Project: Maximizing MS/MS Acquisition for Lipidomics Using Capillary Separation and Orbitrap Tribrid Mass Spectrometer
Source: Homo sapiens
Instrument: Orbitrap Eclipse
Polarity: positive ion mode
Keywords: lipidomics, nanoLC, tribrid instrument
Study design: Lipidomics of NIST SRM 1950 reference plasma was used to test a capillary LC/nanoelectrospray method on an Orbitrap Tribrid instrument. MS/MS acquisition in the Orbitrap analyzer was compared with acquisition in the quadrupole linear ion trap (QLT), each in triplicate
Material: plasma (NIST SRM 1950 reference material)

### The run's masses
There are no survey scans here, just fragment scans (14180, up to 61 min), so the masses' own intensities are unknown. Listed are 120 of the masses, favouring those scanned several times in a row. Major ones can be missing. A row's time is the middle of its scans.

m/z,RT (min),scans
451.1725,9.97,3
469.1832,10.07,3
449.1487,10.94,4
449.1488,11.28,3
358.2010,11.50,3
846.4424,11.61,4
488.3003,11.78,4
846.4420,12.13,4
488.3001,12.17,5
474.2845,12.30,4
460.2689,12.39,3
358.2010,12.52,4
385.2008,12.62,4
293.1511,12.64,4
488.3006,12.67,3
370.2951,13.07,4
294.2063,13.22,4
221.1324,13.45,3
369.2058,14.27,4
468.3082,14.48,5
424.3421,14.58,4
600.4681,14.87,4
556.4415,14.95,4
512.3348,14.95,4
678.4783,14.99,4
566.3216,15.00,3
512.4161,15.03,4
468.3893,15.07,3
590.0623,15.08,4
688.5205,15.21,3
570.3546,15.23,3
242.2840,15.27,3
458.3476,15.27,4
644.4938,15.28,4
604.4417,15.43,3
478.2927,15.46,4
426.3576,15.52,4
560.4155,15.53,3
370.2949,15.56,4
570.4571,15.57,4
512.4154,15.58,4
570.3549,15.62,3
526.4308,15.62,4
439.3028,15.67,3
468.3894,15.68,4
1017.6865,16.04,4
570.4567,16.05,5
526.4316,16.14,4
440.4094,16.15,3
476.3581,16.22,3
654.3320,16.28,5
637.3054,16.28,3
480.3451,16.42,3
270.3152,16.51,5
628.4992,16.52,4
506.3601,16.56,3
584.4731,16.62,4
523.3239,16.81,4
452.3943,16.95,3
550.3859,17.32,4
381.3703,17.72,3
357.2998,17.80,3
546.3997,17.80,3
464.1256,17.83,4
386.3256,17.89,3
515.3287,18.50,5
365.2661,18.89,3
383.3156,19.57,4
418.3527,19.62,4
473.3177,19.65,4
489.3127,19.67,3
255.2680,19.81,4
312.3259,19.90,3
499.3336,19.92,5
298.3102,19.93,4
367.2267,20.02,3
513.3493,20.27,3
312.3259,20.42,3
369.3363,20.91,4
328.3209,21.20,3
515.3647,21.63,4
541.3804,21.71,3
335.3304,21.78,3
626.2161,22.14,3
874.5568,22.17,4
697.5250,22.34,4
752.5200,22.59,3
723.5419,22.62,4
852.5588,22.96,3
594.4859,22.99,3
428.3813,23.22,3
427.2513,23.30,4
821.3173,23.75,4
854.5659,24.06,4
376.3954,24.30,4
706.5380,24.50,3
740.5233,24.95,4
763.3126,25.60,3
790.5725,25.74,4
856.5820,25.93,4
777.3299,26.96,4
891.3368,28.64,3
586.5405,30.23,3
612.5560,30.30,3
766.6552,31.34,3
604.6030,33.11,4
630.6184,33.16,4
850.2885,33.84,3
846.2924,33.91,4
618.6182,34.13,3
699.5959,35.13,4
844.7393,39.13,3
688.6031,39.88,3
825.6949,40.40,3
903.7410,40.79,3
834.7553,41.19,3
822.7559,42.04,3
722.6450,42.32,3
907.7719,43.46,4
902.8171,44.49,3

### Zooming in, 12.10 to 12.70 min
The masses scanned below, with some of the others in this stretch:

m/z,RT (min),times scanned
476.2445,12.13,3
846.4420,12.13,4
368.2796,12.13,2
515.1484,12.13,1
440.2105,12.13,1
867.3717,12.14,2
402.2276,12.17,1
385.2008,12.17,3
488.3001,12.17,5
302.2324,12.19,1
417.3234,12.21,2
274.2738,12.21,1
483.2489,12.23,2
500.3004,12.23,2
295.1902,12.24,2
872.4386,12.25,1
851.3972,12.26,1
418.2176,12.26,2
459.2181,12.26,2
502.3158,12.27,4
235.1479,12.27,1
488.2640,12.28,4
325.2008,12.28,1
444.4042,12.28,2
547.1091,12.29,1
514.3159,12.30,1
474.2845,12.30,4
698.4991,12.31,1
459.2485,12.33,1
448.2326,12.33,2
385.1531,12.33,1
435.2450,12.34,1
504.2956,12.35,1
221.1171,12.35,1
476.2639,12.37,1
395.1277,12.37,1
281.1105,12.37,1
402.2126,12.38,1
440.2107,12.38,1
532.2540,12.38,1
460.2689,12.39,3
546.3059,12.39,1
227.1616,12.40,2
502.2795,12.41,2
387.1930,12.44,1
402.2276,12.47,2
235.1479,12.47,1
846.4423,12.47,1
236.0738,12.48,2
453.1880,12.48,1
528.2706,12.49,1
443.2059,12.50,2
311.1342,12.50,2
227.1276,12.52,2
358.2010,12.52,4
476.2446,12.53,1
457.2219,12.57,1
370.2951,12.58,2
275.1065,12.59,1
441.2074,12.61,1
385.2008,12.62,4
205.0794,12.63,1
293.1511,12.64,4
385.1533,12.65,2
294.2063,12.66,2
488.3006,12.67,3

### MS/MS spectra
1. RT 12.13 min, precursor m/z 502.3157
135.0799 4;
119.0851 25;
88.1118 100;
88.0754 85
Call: Formula candidates: C29H44NO6+, score 0.89. Assuming C29H44NO6+: assigned product ions: 135.0799 C9H11O+, 119.0851 C9H11+. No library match.

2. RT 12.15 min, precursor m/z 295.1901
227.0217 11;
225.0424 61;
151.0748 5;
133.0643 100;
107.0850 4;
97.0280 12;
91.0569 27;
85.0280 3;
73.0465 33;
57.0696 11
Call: Tentative composition C17H27O4+. The call may need more than this one scan. Some main peaks are unassigned, so the spectrum may be mixed.

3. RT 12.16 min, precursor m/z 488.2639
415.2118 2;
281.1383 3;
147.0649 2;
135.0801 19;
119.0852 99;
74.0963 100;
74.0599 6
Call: Formula candidates: C27H38NO7+, score 0.90. Assuming C27H38NO7+: fragment formulas: 135.0801 C9H11O+, 119.0852 C9H11+. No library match.

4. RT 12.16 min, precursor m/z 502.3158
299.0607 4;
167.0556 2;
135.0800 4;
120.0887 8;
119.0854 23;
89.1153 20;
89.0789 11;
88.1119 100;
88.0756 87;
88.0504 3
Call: Low-mass fragments fit 119.0854 C9H11+, 88.1119 C5H14N+, 88.0756 C4H10NO+. No formula scored well. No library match.

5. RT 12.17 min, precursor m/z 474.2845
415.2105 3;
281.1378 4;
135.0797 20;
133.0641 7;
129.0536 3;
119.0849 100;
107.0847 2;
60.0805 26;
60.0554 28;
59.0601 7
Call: Low-mass fragments fit 135.0797 C9H11O+, 119.0849 C9H11+, 60.0805 C3H10N+, 59.0601 C2H7N2+. No formula scored well. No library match.

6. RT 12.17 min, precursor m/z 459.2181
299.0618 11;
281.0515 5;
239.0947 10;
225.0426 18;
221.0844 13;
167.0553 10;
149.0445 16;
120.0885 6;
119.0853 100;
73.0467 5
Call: Reads as siloxane background ion.

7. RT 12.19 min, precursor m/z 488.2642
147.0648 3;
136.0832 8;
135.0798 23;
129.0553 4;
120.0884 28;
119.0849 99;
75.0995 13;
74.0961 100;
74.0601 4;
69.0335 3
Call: Low-mass fragments fit 135.0798 C9H11O+, 119.0849 C9H11+, 74.0961 C4H12N+. No formula scored well. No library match.

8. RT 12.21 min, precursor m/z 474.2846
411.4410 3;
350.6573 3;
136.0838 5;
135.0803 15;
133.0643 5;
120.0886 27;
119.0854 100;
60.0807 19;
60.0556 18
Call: Low-mass fragments fit 135.0803 C9H11O+, 119.0854 C9H11+, 60.0807 C3H10N+. No formula scored well. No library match.

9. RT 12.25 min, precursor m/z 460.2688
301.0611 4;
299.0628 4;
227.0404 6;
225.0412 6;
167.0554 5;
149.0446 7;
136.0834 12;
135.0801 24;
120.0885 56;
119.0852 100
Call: Low-mass fragments fit 135.0801 C9H11O+, 119.0852 C9H11+. No formula scored well. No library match.

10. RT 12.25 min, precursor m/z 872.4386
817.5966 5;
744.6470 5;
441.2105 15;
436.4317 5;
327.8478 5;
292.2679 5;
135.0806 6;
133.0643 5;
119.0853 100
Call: Low-mass fragments fit 135.0806 C9H11O+, 119.0853 C9H11+. No formula scored well. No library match.

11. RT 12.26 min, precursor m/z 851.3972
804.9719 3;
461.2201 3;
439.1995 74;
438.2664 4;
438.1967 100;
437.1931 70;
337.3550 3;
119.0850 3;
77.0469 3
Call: Tentative composition C48H60NaO12+.
Peak formulas, by exact mass:
  438.1967 = C33H26O+•

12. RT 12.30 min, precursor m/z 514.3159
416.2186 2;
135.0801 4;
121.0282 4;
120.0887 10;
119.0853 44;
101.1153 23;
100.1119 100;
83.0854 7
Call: Tentative composition C30H44NO6+.
Peak formulas, by exact mass:
  121.0282 = C7H5O2+
  119.0853 = C9H11+
  100.1119 = C6H14N+
  83.0854 = C6H11+

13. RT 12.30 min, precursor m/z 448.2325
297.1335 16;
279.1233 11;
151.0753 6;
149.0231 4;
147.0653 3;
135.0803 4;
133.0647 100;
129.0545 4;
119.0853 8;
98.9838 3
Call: Likely formula C24H30O7 ([M+NH4]+, ion C24H34NO7+).
Peak formulas, by exact mass:
  297.1335 = C15H21O6+ loss of C9H13NO
  151.0753 = C9H11O2+
  135.0803 = C9H11O+
  133.0647 = C9H9O+
  129.0545 = C6H9O3+
  119.0853 = C9H11+

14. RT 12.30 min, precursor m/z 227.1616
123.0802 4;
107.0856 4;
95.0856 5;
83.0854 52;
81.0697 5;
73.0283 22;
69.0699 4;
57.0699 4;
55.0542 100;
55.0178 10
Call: Formula candidates: C11H24NaO3+, score 0.19. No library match.

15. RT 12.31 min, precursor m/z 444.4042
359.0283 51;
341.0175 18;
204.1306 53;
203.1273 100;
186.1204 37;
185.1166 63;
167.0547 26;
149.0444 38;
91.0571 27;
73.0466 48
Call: Likely formula C26H50O4 ([M+NH4]+, ion C26H54NO4+). Some main peaks are unassigned, so the spectrum may be mixed.

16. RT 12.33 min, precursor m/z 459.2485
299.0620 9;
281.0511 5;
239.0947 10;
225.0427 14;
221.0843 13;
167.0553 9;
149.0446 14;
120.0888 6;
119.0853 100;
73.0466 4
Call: Reads as aluminium adduct ion (AlC18H39N3O7Na+).

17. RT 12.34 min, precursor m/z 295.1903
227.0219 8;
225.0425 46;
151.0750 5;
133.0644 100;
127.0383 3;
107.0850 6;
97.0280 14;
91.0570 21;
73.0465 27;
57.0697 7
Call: Tentative composition C17H27O4+. The call may need more than this one scan.
Peak formulas, by exact mass:
  151.0750 = C9H11O2+ loss of C8H16O2
  133.0644 = C9H9O+ loss of C8H18O3
  107.0850 = C8H11+ loss of C9H16O4
  97.0280 = C5H5O2+ loss of C12H22O2
  57.0697 = C4H9+

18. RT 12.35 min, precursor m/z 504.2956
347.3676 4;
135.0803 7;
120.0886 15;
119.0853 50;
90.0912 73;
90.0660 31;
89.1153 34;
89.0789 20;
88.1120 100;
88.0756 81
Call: Low-mass fragments fit 135.0803 C9H11O+, 119.0853 C9H11+, 90.0912 C4H12NO+, 88.1120 C5H14N+, 88.0756 C4H10NO+. No formula scored well. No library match.

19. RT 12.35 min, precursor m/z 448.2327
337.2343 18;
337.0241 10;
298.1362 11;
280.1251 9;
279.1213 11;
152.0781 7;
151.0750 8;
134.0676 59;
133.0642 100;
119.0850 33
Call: Likely formula C24H30O7 ([M+NH4]+, ion C24H34NO7+). This scan alone may not settle the call.
Peak formulas, by exact mass:
  279.1213 = C15H19O5+ loss of C9H15NO2
  151.0750 = C9H11O2+
  133.0642 = C9H9O+
  119.0850 = C9H11+

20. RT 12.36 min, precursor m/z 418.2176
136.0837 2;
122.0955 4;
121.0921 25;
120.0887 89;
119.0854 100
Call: Low-mass fragments fit 119.0854 C9H11+. Formula candidates: C18H32N3O8+, score 0.09. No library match.

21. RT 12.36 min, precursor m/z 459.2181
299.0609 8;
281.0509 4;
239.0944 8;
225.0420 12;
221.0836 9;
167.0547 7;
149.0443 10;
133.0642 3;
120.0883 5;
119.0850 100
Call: Reads as siloxane background ion.

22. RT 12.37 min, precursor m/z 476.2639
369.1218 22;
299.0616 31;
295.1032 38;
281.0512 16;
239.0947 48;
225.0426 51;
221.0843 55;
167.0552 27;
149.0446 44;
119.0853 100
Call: Low-mass fragments fit 119.0853 C9H11+. No formula scored well. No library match.

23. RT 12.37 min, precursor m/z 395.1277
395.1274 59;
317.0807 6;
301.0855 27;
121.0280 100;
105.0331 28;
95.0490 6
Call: Likely formula C26H18O4 ([M+H]+, ion C26H19O4+). Class: Benzene and substituted derivatives.
Peak formulas, by exact mass:
  395.1274 = precursor
  317.0807 = C20H13O4+ loss of C6H6
  301.0855 = C20H13O3+ loss of C6H6O
  121.0280 = C7H5O2+
  105.0331 = C7H5O+
  95.0490 = C6H7O+
Candidates for C26H18O4 [M+H]+, with the chance of each:
  [4-[4-(4-hydroxybenzoyl)phenoxy]phenyl]-phenylmethanone, O=C(c1ccccc1)c1ccc(Oc2ccc(C(=O)c3ccc(O)cc3)cc2)cc1: 46%
  [4-(2-benzoylphenoxy)phenyl]-(4-hydroxyphenyl)methanone, O=C(c1ccc(O)cc1)c1ccc(Oc2ccccc2C(=O)c2ccccc2)cc1: 4%
  not listed: 50%

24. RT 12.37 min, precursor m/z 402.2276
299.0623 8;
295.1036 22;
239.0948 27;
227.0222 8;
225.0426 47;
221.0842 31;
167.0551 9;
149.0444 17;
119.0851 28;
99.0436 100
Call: Reads as siloxane background ion.

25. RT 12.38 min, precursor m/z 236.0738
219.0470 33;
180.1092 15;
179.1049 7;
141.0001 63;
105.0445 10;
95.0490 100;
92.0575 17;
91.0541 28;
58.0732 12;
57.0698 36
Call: The ion is C12H14NO2S+. Class: Benzene and substituted derivatives.
Peak formulas, by exact mass:
  219.0470 = C12H11O2S+ loss of NH3
  141.0001 = C6H5O2S+ loss of C6H9N
  95.0490 = C6H7O+ loss of C6H7NOS
  91.0541 = C7H7+ loss of C5H7NO2S
  57.0698 = C4H9+ loss of C8H5NO2S

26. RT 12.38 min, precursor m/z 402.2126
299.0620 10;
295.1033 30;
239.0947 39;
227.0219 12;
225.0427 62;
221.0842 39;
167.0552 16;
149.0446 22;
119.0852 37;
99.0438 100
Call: Reads as siloxane background ion.

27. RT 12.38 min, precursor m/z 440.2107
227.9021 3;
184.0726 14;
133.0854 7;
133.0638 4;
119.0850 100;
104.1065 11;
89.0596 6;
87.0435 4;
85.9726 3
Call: Formula candidates: C22H34NO6S+, score 0.66. Assuming C22H34NO6S+: fragments: 119.0850 C9H11+, 104.1065 C5H14NO+. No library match.

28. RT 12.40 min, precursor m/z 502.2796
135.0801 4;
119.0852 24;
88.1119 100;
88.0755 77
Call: Formula candidates: C28H40NO7+, score 0.82. Assuming C28H40NO7+: fragment formulas: 135.0801 C9H11O+, 119.0852 C9H11+. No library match.

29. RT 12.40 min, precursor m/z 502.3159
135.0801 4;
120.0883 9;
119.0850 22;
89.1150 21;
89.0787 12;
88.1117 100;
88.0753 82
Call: Low-mass fragments fit 119.0850 C9H11+, 88.1117 C5H14N+, 88.0753 C4H10NO+. Formula candidates: C29H44NO6+, score 0.77. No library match.

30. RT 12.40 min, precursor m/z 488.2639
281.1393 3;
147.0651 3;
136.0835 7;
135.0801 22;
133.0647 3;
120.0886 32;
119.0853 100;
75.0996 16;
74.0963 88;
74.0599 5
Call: Low-mass fragments fit 135.0801 C9H11O+, 119.0853 C9H11+, 74.0963 C4H12N+. No formula scored well. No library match.

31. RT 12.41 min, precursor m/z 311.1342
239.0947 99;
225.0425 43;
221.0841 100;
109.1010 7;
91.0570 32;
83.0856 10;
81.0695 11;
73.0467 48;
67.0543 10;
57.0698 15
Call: Reads as siloxane background ion.

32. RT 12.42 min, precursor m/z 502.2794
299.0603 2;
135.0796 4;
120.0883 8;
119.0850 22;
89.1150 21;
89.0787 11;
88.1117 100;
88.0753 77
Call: Low-mass fragments fit 119.0850 C9H11+, 88.1117 C5H14N+, 88.0753 C4H10NO+. Formula candidates: C28H40NO7+, score 0.50. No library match.

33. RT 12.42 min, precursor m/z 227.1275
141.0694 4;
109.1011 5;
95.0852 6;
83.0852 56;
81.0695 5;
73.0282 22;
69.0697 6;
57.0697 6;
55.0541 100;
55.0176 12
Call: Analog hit: Azelaic acid | O=C(O)CCCCCCCC(=O)O | [M+H-H2O]+ | delta +56.0262 | +C3H4O. That gives C12H19O4+. The formula is firmer than the structure.
Peak formulas, by exact mass:
  95.0852 = C7H11+ loss of C5H8O4
  83.0852 = C6H11+ loss of C6H8O4
  81.0695 = C6H9+ loss of C6H10O4
  69.0697 = C5H9+ loss of C7H10O4
  55.0541 = C4H7+ loss of C8H12O4
  55.0176 = C3H3O+ loss of C9H16O3

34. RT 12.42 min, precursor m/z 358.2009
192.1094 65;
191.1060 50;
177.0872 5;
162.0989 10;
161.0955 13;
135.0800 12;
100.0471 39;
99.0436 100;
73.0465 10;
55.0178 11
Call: Likely Bisphenol A diglycidyl ether, CC(C)(c1ccc(OCC2CO2)cc1)c1ccc(OCC2CO2)cc1 (C21H24O4, [M+NH4]+). Class: Benzene and substituted derivatives.
Peak formulas, by exact mass:
  191.1060 = C12H15O2+ (piece *C(C)(C)c1ccc(OCC2CO2)cc1)
  161.0955 = C11H13O+ loss of C10H15NO3
  135.0800 = C9H11O+
  99.0436 = C5H7O2+
  55.0178 = C3H3O+
Candidates for C21H24O4 [M+NH4]+, with the chance of each:
  Bisphenol A diglycidyl ether, CC(C)(c1ccc(OCC2CO2)cc1)c1ccc(OCC2CO2)cc1: 72%
  C=CC(=O)OCCOc1ccc(C(C)(C)c2ccc(OC)cc2)cc1: 6%
  not listed: 22%

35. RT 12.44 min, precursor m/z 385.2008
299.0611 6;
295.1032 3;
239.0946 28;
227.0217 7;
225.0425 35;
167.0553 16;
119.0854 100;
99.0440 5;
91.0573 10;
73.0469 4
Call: Low-mass fragments fit 119.0854 C9H11+, 99.0440 C5H7O2+. No formula scored well. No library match.

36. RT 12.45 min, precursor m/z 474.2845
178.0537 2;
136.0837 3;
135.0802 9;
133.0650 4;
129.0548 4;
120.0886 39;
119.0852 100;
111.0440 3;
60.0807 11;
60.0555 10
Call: Low-mass fragments fit 135.0802 C9H11O+, 119.0852 C9H11+, 60.0807 C3H10N+. No formula scored well. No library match.

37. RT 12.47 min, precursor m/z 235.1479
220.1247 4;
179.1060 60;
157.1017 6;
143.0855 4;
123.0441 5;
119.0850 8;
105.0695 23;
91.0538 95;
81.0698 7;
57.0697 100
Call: Tentative composition C18H19+.
Peak formulas, by exact mass:
  157.1017 = C12H13+ loss of C6H6
  119.0850 = C9H11+ loss of C9H8
  105.0695 = C8H9+ loss of C10H10
  91.0538 = C7H7+ loss of C11H12
  81.0698 = C6H9+ loss of C12H10
  57.0697 = C4H9+ loss of C14H10

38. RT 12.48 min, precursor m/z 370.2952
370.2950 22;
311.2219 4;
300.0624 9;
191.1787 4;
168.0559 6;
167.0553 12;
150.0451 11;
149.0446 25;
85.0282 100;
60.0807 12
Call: Level 3: CAR 14:1 | C21H39NO4 | [M+H]+. Double-bond position and branching are not determined.
Peak formulas, by exact mass:
  370.2950 = precursor
  85.0282 = C4H5O2+
  60.0807 = C3H10N+

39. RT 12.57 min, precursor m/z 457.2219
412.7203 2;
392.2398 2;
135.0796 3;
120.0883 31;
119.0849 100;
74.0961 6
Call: Tentative composition C26H33O7+.
Peak formulas, by exact mass:
  119.0849 = C9H11+

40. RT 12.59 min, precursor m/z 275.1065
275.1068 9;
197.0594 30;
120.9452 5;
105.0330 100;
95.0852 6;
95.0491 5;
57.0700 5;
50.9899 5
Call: Likely formula C19H14O2 ([M+H]+, ion C19H15O2+). Class: Benzene and substituted derivatives.
Peak formulas, by exact mass:
  275.1068 = precursor
  197.0594 = C13H9O2+ loss of C6H6
  105.0330 = C7H5O+ loss of C12H10O
  95.0491 = C6H7O+ loss of C13H8O
Candidates for C19H14O2 [M+H]+, with the chance of each:
  4-Phenoxybenzophenone, O=C(c1ccccc1)c1ccc(Oc2ccccc2)cc1: 19%
  [4-(4-hydroxyphenyl)phenyl]-phenylmethanone, O=C(c1ccccc1)c1ccc(-c2ccc(O)cc2)cc1: 11%
  not listed: 70%

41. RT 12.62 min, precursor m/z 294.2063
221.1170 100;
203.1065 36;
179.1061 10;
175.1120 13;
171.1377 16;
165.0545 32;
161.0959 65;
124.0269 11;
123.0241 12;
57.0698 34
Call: The ion is C17H28NO3+.
Peak formulas, by exact mass:
  221.1170 = C13H17O3+ loss of C4H11N
  179.1061 = C11H15O2+ loss of C6H13NO
  175.1120 = C12H15O+ loss of C5H13NO2
  171.1377 = C10H19O2+ loss of C7H9NO
  165.0545 = C9H9O3+ loss of C8H19N
  161.0959 = C11H13O+ loss of C6H15NO2
  57.0698 = C4H9+

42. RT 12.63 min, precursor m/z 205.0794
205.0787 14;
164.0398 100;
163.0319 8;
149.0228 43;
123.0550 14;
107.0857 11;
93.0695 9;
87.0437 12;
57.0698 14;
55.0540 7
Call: Tentative composition C11H13N2S+.
Peak formulas, by exact mass:
  205.0787 = precursor
  164.0398 = C8H8N2S+•
  163.0319 = C8H7N2S+ loss of C3H6
  107.0857 = C8H11+ loss of C3H2N2S
  93.0695 = C7H9+ loss of C4H4N2S
  57.0698 = C4H9+ loss of C7H4N2S
  55.0540 = C4H7+ loss of C7H6N2S

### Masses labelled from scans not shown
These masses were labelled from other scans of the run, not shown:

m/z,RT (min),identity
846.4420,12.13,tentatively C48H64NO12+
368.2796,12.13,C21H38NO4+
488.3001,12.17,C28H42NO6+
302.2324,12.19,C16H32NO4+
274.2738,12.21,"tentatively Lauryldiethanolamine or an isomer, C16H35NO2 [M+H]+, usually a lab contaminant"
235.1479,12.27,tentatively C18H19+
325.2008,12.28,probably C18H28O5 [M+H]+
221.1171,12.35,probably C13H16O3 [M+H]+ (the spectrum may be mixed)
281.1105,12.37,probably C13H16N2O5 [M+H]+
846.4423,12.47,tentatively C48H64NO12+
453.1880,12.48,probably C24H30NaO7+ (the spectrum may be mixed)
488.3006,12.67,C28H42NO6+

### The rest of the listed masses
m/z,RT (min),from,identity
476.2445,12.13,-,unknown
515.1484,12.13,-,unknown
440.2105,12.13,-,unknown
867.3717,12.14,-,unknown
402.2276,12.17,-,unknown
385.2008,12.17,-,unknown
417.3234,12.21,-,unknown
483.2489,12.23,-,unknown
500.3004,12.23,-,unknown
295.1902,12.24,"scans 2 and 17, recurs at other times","tentatively C17H27O4+ (the spectrum may be mixed) (perhaps background, or a peak's tail)"
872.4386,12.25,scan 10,unknown
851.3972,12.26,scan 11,tentatively C48H60NaO12+
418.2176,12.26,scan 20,unknown
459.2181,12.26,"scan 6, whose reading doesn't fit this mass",unknown
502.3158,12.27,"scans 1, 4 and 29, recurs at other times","unknown (perhaps background, or a peak's tail)"
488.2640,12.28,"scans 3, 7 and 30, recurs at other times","unknown (perhaps background, or a peak's tail)"
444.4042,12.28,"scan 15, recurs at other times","probably C26H50O4 [M+NH4]+ (the spectrum may be mixed) (perhaps background, or a peak's tail)"
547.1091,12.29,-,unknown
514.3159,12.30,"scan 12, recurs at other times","tentatively C30H44NO6+ (perhaps background, or a peak's tail)"
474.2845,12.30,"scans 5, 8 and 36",unknown
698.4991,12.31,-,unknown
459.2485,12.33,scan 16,probably an aluminium adduct ion
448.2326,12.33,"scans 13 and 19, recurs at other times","probably C24H30O7 [M+NH4]+ (perhaps background, or a peak's tail)"
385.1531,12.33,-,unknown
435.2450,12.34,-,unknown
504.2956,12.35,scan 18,unknown
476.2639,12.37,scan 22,unknown
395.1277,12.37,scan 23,probably C26H18O4 [M+H]+
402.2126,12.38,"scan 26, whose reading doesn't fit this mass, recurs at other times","unknown (perhaps background, or a peak's tail)"
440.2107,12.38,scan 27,unknown
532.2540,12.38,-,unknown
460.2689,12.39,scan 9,unknown
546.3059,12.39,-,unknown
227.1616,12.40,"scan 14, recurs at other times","unknown (perhaps background, or a peak's tail)"
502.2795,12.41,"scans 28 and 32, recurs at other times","unknown (perhaps background, or a peak's tail)"
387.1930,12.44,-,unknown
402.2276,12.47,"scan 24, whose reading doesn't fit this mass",unknown
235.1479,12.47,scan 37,tentatively C18H19+
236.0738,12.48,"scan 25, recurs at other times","C12H14NO2S+ (perhaps background, or a peak's tail)"
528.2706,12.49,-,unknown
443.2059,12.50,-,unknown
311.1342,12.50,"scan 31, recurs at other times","probably a siloxane background ion (perhaps background, or a peak's tail)"
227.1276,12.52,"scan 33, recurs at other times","C12H19O4+ (perhaps background, or a peak's tail)"
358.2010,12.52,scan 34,"likely Bisphenol A diglycidyl ether, C21H24O4 [M+NH4]+, usually a lab contaminant"
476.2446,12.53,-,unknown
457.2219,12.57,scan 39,tentatively C26H33O7+
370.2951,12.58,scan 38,"CAR 14:1, C21H39NO4 [M+H]+"
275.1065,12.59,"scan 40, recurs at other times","probably C19H14O2 [M+H]+ (perhaps background, or a peak's tail)"
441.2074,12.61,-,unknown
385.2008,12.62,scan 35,unknown
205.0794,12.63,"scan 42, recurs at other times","tentatively C11H13N2S+ (perhaps background, or a peak's tail)"
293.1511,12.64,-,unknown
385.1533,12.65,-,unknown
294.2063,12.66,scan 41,C17H28NO3+